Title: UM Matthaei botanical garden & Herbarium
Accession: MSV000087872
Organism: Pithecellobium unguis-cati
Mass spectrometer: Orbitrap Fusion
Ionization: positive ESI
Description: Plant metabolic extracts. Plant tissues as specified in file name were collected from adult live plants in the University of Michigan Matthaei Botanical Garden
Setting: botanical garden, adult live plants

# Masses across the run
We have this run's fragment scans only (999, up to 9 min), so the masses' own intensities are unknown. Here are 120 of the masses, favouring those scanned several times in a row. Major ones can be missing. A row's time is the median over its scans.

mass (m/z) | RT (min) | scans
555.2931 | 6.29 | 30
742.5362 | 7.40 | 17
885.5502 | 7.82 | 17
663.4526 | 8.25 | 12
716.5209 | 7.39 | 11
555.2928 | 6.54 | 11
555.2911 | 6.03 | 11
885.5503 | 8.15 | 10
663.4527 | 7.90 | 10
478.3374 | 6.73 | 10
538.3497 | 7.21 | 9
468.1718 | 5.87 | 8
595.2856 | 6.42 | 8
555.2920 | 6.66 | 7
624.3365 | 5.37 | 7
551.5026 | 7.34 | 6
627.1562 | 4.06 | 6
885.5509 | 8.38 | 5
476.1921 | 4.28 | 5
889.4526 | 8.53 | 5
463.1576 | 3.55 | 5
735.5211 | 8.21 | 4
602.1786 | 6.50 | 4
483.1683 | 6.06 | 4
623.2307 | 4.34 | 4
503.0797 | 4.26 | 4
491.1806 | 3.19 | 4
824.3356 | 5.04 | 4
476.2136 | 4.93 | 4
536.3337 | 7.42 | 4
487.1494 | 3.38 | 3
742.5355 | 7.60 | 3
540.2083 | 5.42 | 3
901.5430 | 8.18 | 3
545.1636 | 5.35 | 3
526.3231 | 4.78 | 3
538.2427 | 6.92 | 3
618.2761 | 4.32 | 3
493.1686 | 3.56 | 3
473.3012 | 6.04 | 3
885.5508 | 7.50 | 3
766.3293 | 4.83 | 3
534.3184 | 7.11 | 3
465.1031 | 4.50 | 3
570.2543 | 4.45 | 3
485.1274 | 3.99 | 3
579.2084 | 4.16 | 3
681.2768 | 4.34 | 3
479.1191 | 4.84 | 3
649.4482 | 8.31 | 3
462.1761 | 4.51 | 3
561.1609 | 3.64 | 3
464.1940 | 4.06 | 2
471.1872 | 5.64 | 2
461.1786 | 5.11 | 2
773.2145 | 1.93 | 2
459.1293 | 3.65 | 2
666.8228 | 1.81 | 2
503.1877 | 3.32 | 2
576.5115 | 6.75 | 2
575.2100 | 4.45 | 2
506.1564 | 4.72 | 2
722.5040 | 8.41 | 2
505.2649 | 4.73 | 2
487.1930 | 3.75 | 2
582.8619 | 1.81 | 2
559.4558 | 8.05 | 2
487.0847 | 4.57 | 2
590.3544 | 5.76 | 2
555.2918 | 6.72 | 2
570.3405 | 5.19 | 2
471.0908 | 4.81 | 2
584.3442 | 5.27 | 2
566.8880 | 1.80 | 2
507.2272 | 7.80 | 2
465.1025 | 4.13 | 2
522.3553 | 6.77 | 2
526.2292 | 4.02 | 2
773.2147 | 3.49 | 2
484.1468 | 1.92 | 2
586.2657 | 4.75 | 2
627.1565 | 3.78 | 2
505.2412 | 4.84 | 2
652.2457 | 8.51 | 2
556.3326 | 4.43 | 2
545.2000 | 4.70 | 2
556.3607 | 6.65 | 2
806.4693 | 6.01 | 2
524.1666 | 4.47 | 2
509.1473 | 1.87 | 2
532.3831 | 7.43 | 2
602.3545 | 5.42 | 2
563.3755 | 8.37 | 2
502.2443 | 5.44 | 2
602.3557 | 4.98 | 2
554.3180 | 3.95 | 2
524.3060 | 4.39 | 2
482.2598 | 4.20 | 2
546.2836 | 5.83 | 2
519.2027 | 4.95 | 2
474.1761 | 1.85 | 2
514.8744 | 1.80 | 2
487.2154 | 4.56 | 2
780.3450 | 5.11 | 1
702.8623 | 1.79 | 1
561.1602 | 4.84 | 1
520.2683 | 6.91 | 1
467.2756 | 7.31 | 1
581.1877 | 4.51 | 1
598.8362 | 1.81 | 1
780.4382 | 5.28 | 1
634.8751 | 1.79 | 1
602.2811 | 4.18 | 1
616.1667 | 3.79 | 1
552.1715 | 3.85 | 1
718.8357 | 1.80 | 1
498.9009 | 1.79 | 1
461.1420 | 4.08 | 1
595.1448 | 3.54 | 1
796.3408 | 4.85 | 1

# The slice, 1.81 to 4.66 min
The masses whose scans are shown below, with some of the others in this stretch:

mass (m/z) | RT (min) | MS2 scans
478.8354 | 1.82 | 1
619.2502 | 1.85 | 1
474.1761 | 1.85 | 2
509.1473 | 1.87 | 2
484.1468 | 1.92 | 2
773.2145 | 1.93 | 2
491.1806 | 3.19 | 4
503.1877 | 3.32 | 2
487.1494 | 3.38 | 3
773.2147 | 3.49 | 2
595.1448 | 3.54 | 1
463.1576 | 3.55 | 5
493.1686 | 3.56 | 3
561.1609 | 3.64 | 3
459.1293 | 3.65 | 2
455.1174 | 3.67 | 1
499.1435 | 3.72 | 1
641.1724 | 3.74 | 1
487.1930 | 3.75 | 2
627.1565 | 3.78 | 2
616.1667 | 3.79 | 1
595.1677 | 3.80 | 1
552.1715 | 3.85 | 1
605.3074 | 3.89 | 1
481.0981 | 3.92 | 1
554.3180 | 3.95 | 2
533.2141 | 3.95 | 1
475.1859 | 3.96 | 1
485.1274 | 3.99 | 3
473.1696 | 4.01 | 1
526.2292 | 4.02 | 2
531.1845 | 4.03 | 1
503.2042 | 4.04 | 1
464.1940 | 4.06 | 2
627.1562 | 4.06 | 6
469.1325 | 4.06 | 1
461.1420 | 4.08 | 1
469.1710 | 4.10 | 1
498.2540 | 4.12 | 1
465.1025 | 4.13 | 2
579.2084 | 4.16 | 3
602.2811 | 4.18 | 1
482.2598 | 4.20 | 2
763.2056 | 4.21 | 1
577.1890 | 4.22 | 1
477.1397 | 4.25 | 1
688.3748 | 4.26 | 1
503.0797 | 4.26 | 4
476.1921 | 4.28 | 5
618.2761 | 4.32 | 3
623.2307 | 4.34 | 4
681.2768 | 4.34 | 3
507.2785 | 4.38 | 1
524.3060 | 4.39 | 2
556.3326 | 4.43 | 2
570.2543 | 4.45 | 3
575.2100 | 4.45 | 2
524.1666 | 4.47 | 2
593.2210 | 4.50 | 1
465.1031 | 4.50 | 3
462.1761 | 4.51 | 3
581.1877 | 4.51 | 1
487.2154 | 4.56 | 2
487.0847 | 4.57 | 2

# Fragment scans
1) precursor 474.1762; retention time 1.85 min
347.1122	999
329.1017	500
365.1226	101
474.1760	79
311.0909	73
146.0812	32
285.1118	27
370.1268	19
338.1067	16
Fragment formulas: 365.1226 C18H21O8+, 347.1122 C18H19O7+, 329.1017 C18H17O6+. Formula only (level 4): ion C24H28NO9+; adduct uncertain.

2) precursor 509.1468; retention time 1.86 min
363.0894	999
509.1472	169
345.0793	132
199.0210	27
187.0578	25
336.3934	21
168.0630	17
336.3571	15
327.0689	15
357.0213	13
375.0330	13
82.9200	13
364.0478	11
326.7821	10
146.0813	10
Fragments: 363.0894 C12H20NaO11+, 345.0793 C12H18NaO10+. Likely formula C18H30O15 ([M+Na]+, ion C18H30NaO15+). (p = 0.99) Class: Organooxygen compounds.

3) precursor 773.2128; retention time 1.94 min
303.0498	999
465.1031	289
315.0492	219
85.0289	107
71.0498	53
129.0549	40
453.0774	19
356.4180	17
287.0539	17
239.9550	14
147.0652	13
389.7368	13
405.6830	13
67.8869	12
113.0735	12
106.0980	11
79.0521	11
Fragments: 465.1031 C21H21O12+, 303.0498 C15H11O7+. Likely formula C33H40O21 ([M+H]+, ion C33H41O21+). (p = 0.98). Class: Flavonoids.
Structure candidates for C33H40O21 [M+H]+, most likely first:
CC1OC(OC2C(Oc3c(-c4ccc(O)c(O)c4)oc4cc(OC5OC(CO)C(O)C(O)C5O)cc(O)c4c3=O)OC(CO)C(O)C2O)C(O)C(O)C1O 0.08
CC1OC(OCC2OC(Oc3c(-c4ccc(O)cc4)oc4cc(O)c(OC5OC(CO)C(O)C(O)C5O)c(O)c4c3=O)C(O)C(O)C2O)C(O)C(O)C1O 0.04
CC1OC(OCC2OC(Oc3cc(O)c4c(=O)c(OC5OC(CO)C(O)C(O)C5O)c(-c5ccc(O)c(O)c5)oc4c3)C(O)C(O)C2O)C(O)C(O)C1O 0.03
something else 0.85

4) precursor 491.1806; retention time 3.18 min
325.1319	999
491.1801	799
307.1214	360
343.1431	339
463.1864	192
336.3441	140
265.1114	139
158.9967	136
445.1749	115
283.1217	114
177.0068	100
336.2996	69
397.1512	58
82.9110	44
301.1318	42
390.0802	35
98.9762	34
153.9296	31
Neutral losses: CO to 463.1864, CH2O2 to 445.1749. Formula candidates: C19H31N4O9S+, score 0.18. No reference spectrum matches.

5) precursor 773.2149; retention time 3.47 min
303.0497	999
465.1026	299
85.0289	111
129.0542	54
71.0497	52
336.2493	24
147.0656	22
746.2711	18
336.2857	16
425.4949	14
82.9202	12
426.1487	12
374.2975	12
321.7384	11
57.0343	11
Assigned product ions: 465.1026 C21H21O12+, 303.0497 C15H11O7+, 129.0542 C6H9O3+, 85.0289 C4H5O2+. Likely formula C33H40O21 ([M+H]+, ion C33H41O21+). (p = 1.00). Class: Flavonoids.
Structure candidates for C33H40O21 [M+H]+, most likely first:
CC1OC(OC2C(Oc3c(-c4ccc(O)c(O)c4)oc4cc(OC5OC(CO)C(O)C(O)C5O)cc(O)c4c3=O)OC(CO)C(O)C2O)C(O)C(O)C1O 0.08
CC1OC(OCC2OC(Oc3c(-c4ccc(O)cc4)oc4cc(O)c(OC5OC(CO)C(O)C(O)C5O)c(O)c4c3=O)C(O)C(O)C2O)C(O)C(O)C1O 0.04
CC1OC(OCC2OC(Oc3cc(O)c4c(=O)c(OC5OC(CO)C(O)C(O)C5O)c(-c5ccc(O)c(O)c5)oc4c3)C(O)C(O)C2O)C(O)C(O)C1O 0.03
something else 0.85

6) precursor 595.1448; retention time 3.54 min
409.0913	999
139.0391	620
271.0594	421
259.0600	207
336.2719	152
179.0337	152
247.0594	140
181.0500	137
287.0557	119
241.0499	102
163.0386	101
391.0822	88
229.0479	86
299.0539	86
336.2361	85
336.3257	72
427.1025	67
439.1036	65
Peaks explained: 409.0913 C22H17O8+, 139.0391 C7H7O3+. The ion is C30H27O13+. (p = 0.97). Class: Flavonoids.
Structure candidates for C30H26O13 [M+H]+, most likely first:
Oc1ccc2c(c1)OC(c1cc(O)c(O)c(O)c1)C(O)C2c1c(O)cc2c(c1O)CC(O)C(c1cc(O)c(O)c(O)c1)O2 0.07
Oc1cc(O)c2c(c1)OC(c1cc(O)c(Oc3cc(O)c4c(c3)OC(c3cc(O)c(O)c(O)c3)C(O)C4)c(O)c1)C(O)C2 0.04
something else 0.89

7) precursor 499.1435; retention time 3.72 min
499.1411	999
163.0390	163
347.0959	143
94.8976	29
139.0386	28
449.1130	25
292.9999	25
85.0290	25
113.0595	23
Ion formula probably C20H28NaO13+. A better scan would help confirm this. (p = 0.79)

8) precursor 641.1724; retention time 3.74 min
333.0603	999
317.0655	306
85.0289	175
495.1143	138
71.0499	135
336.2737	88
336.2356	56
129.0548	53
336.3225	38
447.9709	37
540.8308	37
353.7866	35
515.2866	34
Neutral losses: C6H10O4 to 495.1143, C12H20O10 to 317.0655. Assigned product ions: 495.1143 C22H23O13+, 333.0603 C16H13O8+, 317.0655 C16H13O7+, 129.0548 C6H9O3+, 85.0289 C4H5O2+, 71.0499 C4H7O+. [M+H]+ of C28H32O17; probably RH-Mpap, COc1cc(O)c2c(=O)c(OC3OC(CO)C(O)C(O)C3OC3OC(CO)C(O)C(O)C3O)c(-c3ccc(O)c(O)c3)oc2c1 or a near isomer. (p = 0.79) Class: Flavonoids.

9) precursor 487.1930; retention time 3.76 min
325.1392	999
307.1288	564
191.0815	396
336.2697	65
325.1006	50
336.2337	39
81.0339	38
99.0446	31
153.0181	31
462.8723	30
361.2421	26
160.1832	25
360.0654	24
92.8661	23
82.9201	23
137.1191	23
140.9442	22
Neutral losses: C6H12O6 to 307.1288. Peaks explained: 325.1392 C15H21N2O6+, 307.1288 C15H19N2O5+, 191.0815 C10H11N2O2+. Likely formula C21H30N2O11 ([M+H]+, ion C21H31N2O11+). (p = 0.78)

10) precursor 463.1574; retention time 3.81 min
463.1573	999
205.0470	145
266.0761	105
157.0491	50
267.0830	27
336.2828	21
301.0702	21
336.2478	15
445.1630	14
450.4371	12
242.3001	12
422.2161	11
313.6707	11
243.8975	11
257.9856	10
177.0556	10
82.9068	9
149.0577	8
[M+Na]+ of C21H28O10; best candidate, uncertain: COc1cc(C(O)C(CO)Oc2c(OC)cc(C(O)C(O)CO)cc2OC)ccc1O. A better scan would help confirm this. (p = 0.55).
Structure candidates for C21H28O10 [M+Na]+, most likely first:
COc1cc(C(O)C(CO)Oc2c(OC)cc(C(O)C(O)CO)cc2OC)ccc1O 0.55
something else 0.45

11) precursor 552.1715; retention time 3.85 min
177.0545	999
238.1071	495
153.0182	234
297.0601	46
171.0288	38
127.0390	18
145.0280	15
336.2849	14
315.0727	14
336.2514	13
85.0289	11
Peaks explained: 297.0601 C13H13O8+, 238.1071 C12H16NO4+, 177.0545 C10H9O3+, 153.0182 C7H5O4+. Ion formula probably C25H30NO13+. (p = 0.74)

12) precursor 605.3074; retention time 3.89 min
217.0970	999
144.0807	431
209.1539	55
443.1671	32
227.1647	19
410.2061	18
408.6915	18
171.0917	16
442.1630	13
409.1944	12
By mass alone: 144.0807 C10H10N+. Formula candidates: C31H45N2O10+, score 0.10. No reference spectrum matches.

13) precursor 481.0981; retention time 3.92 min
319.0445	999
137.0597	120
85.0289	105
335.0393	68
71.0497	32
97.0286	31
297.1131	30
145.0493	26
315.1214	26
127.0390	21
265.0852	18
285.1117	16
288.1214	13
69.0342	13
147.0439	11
Neutral formula C21H20O13 ([M+H]+); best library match Myricetin-3-O-galactoside, SMILES O=c1c(OC2OC(CO)C(O)C(O)C2O)c(-c2cc(O)c(O)c(O)c2)oc2cc(O)cc(O)c12. No standard was run, so an isomer is possible. Class: Phenylpropanoids and polyketides > Flavonoids.

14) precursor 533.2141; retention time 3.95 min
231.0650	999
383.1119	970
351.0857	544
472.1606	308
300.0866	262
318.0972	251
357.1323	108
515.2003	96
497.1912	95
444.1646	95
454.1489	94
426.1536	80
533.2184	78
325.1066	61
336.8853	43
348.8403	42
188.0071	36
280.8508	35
Ion formula probably C26H33N2O10+. A better scan would help confirm this. (p = 0.68)

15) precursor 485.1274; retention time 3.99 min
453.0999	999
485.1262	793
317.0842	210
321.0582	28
Likely formula C19H26O13 ([M+Na]+, ion C19H26NaO13+). (p = 0.96)

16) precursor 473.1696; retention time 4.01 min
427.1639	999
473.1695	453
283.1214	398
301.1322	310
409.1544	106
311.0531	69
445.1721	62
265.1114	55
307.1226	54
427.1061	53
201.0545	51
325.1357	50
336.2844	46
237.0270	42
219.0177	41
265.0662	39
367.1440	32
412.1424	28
Neutral losses: CH2O2 to 427.1639, CH2O2 + H2O to 409.1544. Formula candidates: C19H29N4O8S+, score 0.12. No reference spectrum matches.

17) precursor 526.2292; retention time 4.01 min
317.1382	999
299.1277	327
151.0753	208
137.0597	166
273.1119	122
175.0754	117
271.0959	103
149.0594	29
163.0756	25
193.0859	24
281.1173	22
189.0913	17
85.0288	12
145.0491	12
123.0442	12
Fragments: 317.1382 C18H21O5+, 299.1277 C18H19O4+, 151.0753 C9H11O2+, 137.0597 C8H9O2+. Tentatively 4,7'-Epoxy-3'-methoxy-4',5,9,9'-lignanetetrol 9'-glucoside, COc1cc(C2Oc3c(O)cc(CCCO)cc3C2COC2OC(CO)C(O)C(O)C2O)ccc1O or a related isomer (C25H32O11, [M+NH4]+). (p = 0.52). Class: 2-arylbenzofuran flavonoids.
Structure candidates for C25H32O11 [M+NH4]+, most likely first:
4,7'-Epoxy-3'-methoxy-4',5,9,9'-lignanetetrol 9'-glucoside, COc1cc(C2Oc3c(O)cc(CCCO)cc3C2COC2OC(CO)C(O)C(O)C2O)ccc1O 0.28
Massonianoside D, COc1cc(C2Oc3c(O)cc(CCCO)cc3C2CO)ccc1OC1OC(CO)C(O)C(O)C1O 0.04
something else 0.68

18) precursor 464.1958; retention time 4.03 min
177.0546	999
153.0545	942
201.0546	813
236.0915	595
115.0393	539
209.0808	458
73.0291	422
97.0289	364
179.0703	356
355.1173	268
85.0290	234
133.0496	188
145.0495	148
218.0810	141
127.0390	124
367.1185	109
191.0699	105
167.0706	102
By mass alone: 115.0393 C5H7O3+, 97.0289 C5H5O2+, 85.0290 C4H5O2+, 73.0291 C3H5O2+. Formula candidates: C20H36NO7P2+, score 0.20. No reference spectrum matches.

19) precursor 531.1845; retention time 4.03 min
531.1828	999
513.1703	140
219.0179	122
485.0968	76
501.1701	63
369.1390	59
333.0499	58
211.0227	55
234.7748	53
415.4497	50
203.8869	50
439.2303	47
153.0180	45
Appears at about the same time as scan 17, and together they fit one molecule, C25H32O11, as [M+NH4]+ there and [M+Na]+ here. The ion is then C25H32NaO11+.

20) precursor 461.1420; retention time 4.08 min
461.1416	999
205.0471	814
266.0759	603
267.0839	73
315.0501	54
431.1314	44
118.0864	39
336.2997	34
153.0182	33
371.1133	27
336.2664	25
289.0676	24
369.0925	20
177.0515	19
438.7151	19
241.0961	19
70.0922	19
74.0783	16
Likely formula C21H26O10 ([M+Na]+, ion C21H26NaO10+). (p = 0.87).
Structure candidates for C21H26O10 [M+Na]+, most likely first:
COc1cc(C(=O)C(CO)Oc2c(OC)cc(C(O)C(O)CO)cc2OC)ccc1O (in silico) 0.23
something else 0.77

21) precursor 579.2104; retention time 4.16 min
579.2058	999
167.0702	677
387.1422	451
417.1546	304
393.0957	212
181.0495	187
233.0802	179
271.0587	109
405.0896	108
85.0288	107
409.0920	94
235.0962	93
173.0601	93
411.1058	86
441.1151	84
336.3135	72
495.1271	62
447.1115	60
The ion is C28H35O13+. (p = 0.97). Class: Lignan glycosides. A better scan would help confirm this.
Structure candidates for C28H36O14 [M+H-H2O]+, most likely first:
COc1cc(C2OCC3(OC4OC(CO)C(O)C(O)C4O)C(c4cc(OC)c(O)c(OC)c4)OCC23)cc(OC)c1O 0.13
something else 0.87

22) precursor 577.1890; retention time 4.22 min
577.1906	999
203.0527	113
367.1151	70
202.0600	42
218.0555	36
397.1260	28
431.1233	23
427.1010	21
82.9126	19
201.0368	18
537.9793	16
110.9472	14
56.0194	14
Fragments: 367.1151 C19H20NaO6+, 203.0527 C6H12NaO6+. The ion is C26H34NaO13+. (p = 0.95)

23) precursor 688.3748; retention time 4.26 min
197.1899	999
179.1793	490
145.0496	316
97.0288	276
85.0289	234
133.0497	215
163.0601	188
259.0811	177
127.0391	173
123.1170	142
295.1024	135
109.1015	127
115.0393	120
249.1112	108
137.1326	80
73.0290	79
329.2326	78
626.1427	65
Fragments: 197.1899 C13H25O+, 179.1793 C13H23+. Likely formula C30H54O16 ([M+NH4]+, ion C30H58NO16+). (p = 0.97) Class: Prenol lipids.

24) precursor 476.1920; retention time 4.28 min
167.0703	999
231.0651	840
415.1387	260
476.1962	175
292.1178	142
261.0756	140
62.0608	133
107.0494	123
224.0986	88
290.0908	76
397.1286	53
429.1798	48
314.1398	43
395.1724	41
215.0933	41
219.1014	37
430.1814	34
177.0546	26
Assigned product ions: 415.1387 C22H23O8+, 292.1178 C15H18NO5+, 231.0651 C13H11O4+, 167.0703 C9H11O3+. Likely formula C24H29NO9 ([M+H]+, ion C24H30NO9+). (p = 0.84)

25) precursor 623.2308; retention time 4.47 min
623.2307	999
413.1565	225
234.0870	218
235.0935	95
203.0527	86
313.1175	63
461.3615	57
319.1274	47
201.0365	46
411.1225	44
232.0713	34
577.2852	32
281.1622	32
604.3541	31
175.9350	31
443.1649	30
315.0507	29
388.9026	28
Likely formula C28H40O14 ([M+Na]+, ion C28H40NaO14+). (p = 0.93). Class: Lignan glycosides. A better scan would help confirm this.
Structure candidates for C28H40O14 [M+Na]+, most likely first:
COc1cc(C(OC2OC(CO)C(O)C(O)C2O)C(CO)Oc2c(OC)cc(CCCO)cc2OC)cc(OC)c1O (in silico) 0.17
something else 0.83

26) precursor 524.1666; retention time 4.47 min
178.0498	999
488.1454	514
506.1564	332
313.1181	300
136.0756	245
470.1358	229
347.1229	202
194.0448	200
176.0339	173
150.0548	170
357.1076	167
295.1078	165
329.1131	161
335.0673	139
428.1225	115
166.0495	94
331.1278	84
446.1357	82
Neutral losses: H2O to 506.1564, 2 H2O to 488.1454, 3 H2O to 470.1358. Peaks explained: 488.1454 C26H22N3O7+, 178.0498 C9H8NO3+. Ion formula probably C26H26N3O9+. (p = 0.70)

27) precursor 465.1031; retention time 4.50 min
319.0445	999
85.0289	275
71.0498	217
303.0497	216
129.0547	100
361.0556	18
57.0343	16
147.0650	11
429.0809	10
[M+H]+, C21H20O12, CC1OC(Oc2c(-c3cc(O)c(O)c(O)c3)oc3cc(O)cc(O)c3c2=O)C(O)C(O)C1O, Myricitrin [level 2] A positional isomer or stereoisomer could give the same spectrum. Compound class: Flavonoids.

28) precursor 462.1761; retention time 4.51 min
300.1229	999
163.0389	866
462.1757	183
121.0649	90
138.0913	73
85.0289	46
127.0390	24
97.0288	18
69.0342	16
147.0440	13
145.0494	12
Fragment formulas: 300.1229 C17H18NO4+, 163.0389 C9H7O3+, 138.0913 C8H12NO+, 121.0649 C8H9O+, 85.0289 C4H5O2+. Likely formula C23H27NO9 ([M+H]+, ion C23H28NO9+). (p = 0.99). Class: Organooxygen compounds.
Structure candidates for C23H27NO9 [M+H]+, most likely first:
O=C(C=Cc1ccc(O)c(O)c1)NCCc1ccc(OC2OC(CO)C(O)C(O)C2O)cc1 (in silico) 0.09
O=C(C=Cc1ccc(O)c(OC2OC(CO)C(O)C(O)C2O)c1)NCCc1ccc(O)cc1 (in silico) 0.08
something else 0.83

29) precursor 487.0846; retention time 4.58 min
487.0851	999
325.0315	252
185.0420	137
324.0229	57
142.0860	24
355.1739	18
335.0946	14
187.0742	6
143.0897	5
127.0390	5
Elutes with scan 27, and together they fit one molecule, C21H20O12, as [M+H]+ there and [M+Na]+ here. From this scan alone: Neutral losses: C6H10O5 to 325.0315. Fragment formulas: 325.0315 C15H10NaO7+, 185.0420 C6H10NaO5+. Tentatively Hyperoside, O=c1c(OC2OC(CO)C(O)C(O)C2O)c(-c2ccc(O)c(O)c2)oc2cc(O)cc(O)c12 or a related isomer (C21H20O12, [M+Na]+). (p = 0.64) Class: Flavonoids.

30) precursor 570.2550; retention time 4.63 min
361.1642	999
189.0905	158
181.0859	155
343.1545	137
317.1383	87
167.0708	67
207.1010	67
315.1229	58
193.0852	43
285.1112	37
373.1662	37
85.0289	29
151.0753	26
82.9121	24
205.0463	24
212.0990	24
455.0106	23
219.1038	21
Fragment formulas: 361.1642 C20H25O6+, 343.1545 C20H23O5+, 181.0859 C10H13O3+. Tentatively COc1cc(C2Oc3c(OC)cc(CCCO)cc3C2COC2OC(CO)C(O)C(O)C2O)cc(OC)c1O or a related isomer (C27H36O12, [M+NH4]+). (p = 0.52) Class: 2-arylbenzofuran flavonoids.

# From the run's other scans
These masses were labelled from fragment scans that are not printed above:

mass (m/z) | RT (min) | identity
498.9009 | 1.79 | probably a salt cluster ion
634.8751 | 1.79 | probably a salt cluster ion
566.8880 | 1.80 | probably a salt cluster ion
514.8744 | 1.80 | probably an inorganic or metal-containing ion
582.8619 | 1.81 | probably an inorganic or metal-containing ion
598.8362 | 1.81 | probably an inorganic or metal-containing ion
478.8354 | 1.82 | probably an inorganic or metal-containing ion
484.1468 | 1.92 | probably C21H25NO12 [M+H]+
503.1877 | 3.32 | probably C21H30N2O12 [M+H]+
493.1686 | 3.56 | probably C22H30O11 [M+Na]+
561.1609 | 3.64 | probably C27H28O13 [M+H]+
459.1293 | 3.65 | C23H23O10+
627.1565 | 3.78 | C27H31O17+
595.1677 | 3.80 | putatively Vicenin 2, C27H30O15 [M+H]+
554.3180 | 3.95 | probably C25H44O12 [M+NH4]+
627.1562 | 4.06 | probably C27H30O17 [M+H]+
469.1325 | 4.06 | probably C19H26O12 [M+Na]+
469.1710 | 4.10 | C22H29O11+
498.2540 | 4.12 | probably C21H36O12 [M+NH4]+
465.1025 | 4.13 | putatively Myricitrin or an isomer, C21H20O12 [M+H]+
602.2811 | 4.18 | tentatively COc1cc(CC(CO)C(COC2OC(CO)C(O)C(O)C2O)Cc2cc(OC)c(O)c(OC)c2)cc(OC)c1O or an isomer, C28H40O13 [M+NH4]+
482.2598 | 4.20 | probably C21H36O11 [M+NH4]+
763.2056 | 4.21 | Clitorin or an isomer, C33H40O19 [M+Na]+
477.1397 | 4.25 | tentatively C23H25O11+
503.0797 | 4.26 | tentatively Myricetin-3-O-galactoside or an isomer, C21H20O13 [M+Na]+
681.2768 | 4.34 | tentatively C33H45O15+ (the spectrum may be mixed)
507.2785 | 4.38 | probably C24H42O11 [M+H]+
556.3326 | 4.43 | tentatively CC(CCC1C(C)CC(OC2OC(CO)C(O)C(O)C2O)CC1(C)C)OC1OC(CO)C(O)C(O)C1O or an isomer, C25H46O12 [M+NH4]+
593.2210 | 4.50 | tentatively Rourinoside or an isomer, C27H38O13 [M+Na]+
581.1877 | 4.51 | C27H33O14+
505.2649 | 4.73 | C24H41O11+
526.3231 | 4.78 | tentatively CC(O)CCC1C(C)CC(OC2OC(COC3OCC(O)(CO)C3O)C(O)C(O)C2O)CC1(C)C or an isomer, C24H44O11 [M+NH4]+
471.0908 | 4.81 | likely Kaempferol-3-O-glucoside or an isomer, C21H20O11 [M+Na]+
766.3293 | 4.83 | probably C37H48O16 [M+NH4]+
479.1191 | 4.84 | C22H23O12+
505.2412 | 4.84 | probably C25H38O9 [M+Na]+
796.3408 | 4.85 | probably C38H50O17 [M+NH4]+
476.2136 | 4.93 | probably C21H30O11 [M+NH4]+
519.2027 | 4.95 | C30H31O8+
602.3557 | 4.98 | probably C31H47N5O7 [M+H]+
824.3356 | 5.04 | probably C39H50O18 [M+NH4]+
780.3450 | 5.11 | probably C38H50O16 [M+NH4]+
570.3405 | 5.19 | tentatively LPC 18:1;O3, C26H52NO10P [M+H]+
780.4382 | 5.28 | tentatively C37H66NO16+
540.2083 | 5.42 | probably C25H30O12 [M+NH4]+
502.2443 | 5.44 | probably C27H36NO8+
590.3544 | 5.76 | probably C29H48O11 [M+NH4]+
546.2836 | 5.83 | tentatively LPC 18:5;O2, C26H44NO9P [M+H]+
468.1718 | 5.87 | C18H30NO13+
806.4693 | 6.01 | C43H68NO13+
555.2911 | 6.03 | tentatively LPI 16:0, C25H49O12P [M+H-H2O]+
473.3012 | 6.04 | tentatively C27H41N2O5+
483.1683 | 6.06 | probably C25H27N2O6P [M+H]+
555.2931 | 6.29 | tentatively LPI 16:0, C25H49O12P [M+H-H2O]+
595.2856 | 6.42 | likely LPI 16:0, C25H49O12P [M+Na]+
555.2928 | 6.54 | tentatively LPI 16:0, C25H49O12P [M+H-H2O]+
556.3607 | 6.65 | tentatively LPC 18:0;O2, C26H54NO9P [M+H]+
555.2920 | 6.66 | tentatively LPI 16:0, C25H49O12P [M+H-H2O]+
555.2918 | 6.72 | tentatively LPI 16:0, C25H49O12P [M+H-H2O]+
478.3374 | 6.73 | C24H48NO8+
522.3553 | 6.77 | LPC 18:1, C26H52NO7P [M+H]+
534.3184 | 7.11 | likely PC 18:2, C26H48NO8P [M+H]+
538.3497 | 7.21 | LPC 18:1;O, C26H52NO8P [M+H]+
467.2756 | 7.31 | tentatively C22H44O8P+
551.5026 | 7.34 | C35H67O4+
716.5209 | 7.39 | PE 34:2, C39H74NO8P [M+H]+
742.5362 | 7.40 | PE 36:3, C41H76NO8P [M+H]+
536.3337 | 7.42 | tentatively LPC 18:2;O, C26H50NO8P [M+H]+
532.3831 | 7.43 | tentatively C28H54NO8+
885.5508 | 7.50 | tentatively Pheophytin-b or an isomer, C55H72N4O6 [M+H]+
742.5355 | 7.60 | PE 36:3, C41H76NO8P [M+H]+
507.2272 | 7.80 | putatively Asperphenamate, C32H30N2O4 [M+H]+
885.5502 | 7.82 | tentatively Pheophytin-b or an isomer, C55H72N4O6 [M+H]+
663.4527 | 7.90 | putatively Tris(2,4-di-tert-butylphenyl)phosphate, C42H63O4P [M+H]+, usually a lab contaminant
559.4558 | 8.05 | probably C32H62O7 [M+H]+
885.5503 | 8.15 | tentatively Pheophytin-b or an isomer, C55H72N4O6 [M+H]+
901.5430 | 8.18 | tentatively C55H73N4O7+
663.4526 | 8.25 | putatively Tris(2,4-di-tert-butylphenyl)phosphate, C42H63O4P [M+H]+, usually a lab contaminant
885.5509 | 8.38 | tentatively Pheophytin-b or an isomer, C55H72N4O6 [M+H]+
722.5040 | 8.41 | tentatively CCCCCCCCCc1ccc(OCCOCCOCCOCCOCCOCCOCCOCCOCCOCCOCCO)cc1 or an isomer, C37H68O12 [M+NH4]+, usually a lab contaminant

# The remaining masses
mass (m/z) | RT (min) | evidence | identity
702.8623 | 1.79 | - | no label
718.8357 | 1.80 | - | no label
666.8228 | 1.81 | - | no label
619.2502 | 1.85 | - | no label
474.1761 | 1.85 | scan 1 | C24H28NO9+
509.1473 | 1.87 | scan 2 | probably C18H30O15 [M+Na]+
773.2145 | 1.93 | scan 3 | probably C33H40O21 [M+H]+
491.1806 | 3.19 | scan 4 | no label
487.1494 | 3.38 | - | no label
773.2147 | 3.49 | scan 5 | probably C33H40O21 [M+H]+
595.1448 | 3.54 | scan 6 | C30H27O13+
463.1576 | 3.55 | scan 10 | tentatively COc1cc(C(O)C(CO)Oc2c(OC)cc(C(O)C(O)CO)cc2OC)ccc1O, C21H28O10 [M+Na]+
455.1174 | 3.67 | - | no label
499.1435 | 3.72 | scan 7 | tentatively C20H28NaO13+
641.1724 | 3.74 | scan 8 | likely RH-Mpap or an isomer, C28H32O17 [M+H]+
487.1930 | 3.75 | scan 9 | probably C21H30N2O11 [M+H]+
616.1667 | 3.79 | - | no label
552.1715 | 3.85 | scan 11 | tentatively C25H30NO13+
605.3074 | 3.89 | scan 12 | no label
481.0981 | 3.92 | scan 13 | putatively Myricetin-3-O-galactoside or an isomer, C21H20O13 [M+H]+
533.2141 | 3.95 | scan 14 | tentatively C26H33N2O10+
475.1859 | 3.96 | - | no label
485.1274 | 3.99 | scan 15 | probably C19H26O13 [M+Na]+
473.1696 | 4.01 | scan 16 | no label
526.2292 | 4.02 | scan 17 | tentatively 4,7'-Epoxy-3'-methoxy-4',5,9,9'-lignanetetrol 9'-glucoside or an isomer, C25H32O11 [M+NH4]+
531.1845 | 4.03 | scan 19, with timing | probably [M+Na]+ of the molecule that gives 526.2292 (C25H32O11)
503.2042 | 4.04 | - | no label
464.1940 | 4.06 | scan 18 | no label
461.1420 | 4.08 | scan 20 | probably C21H26O10 [M+Na]+
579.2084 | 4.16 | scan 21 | probably C28H35O13+
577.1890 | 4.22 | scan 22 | C26H34NaO13+
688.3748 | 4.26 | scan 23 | probably C30H54O16 [M+NH4]+
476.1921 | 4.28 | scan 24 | probably C24H29NO9 [M+H]+
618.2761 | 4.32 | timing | probably [M+NH4]+ of the molecule that gives 623.2307 (C28H40O14)
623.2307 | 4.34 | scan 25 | probably C28H40O14 [M+Na]+
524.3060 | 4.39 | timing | probably [M+NH4]+ of the molecule that gives 507.2785 (C24H42O11)
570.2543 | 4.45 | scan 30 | tentatively COc1cc(C2Oc3c(OC)cc(CCCO)cc3C2COC2OC(CO)C(O)C(O)C2O)cc(OC)c1O or an isomer, C27H36O12 [M+NH4]+
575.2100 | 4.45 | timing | probably [M+Na]+ of the molecule that gives 570.2543 (C27H36O12)
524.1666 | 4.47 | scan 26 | tentatively C26H26N3O9+
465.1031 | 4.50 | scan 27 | putatively Myricitrin or an isomer, C21H20O12 [M+H]+
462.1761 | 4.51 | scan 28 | probably C23H27NO9 [M+H]+
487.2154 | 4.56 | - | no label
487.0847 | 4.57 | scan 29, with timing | tentatively Hyperoside or an isomer, C21H20O12 [M+Na]+, though it may just be [M+Na]+ of the molecule that gives 465.1031 (putatively Myricitrin or an isomer)
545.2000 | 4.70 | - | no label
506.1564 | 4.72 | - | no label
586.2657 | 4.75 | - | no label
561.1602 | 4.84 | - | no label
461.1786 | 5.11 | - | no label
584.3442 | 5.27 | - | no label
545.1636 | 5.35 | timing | probably [M+Na]+ of the molecule that gives 540.2083 (C25H30O12)
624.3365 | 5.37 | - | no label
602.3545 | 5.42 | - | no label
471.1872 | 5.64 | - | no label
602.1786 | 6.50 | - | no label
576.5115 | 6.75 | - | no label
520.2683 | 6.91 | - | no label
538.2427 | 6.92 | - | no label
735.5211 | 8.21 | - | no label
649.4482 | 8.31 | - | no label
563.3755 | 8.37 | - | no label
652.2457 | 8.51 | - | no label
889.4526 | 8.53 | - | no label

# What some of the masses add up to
- At 4.02 min, 2 masses probably come from one molecule, tentatively 4,7'-Epoxy-3'-methoxy-4',5,9,9'-lignanetetrol 9'-glucoside or an isomer (C25H32O11): 526.2292 [M+NH4]+ and 531.1845 [M+Na]+.
- At 4.34 min, 2 masses probably come from one molecule, C28H40O14: 623.2307 [M+Na]+ and 618.2761 [M+NH4]+.
- At 4.38 min, 2 masses probably come from one molecule, C24H42O11: 507.2785 [M+H]+ and 524.3060 [M+NH4]+.
- At 4.45 min, 2 masses probably come from one molecule, tentatively COc1cc(C2Oc3c(OC)cc(CCCO)cc3C2COC2OC(CO)C(O)C(O)C2O)cc(OC)c1O or an isomer (C27H36O12): 570.2543 [M+NH4]+ and 575.2100 [M+Na]+.
- At 5.42 min, 2 masses probably come from one molecule, C25H30O12: 540.2083 [M+NH4]+ and 545.1636 [M+Na]+.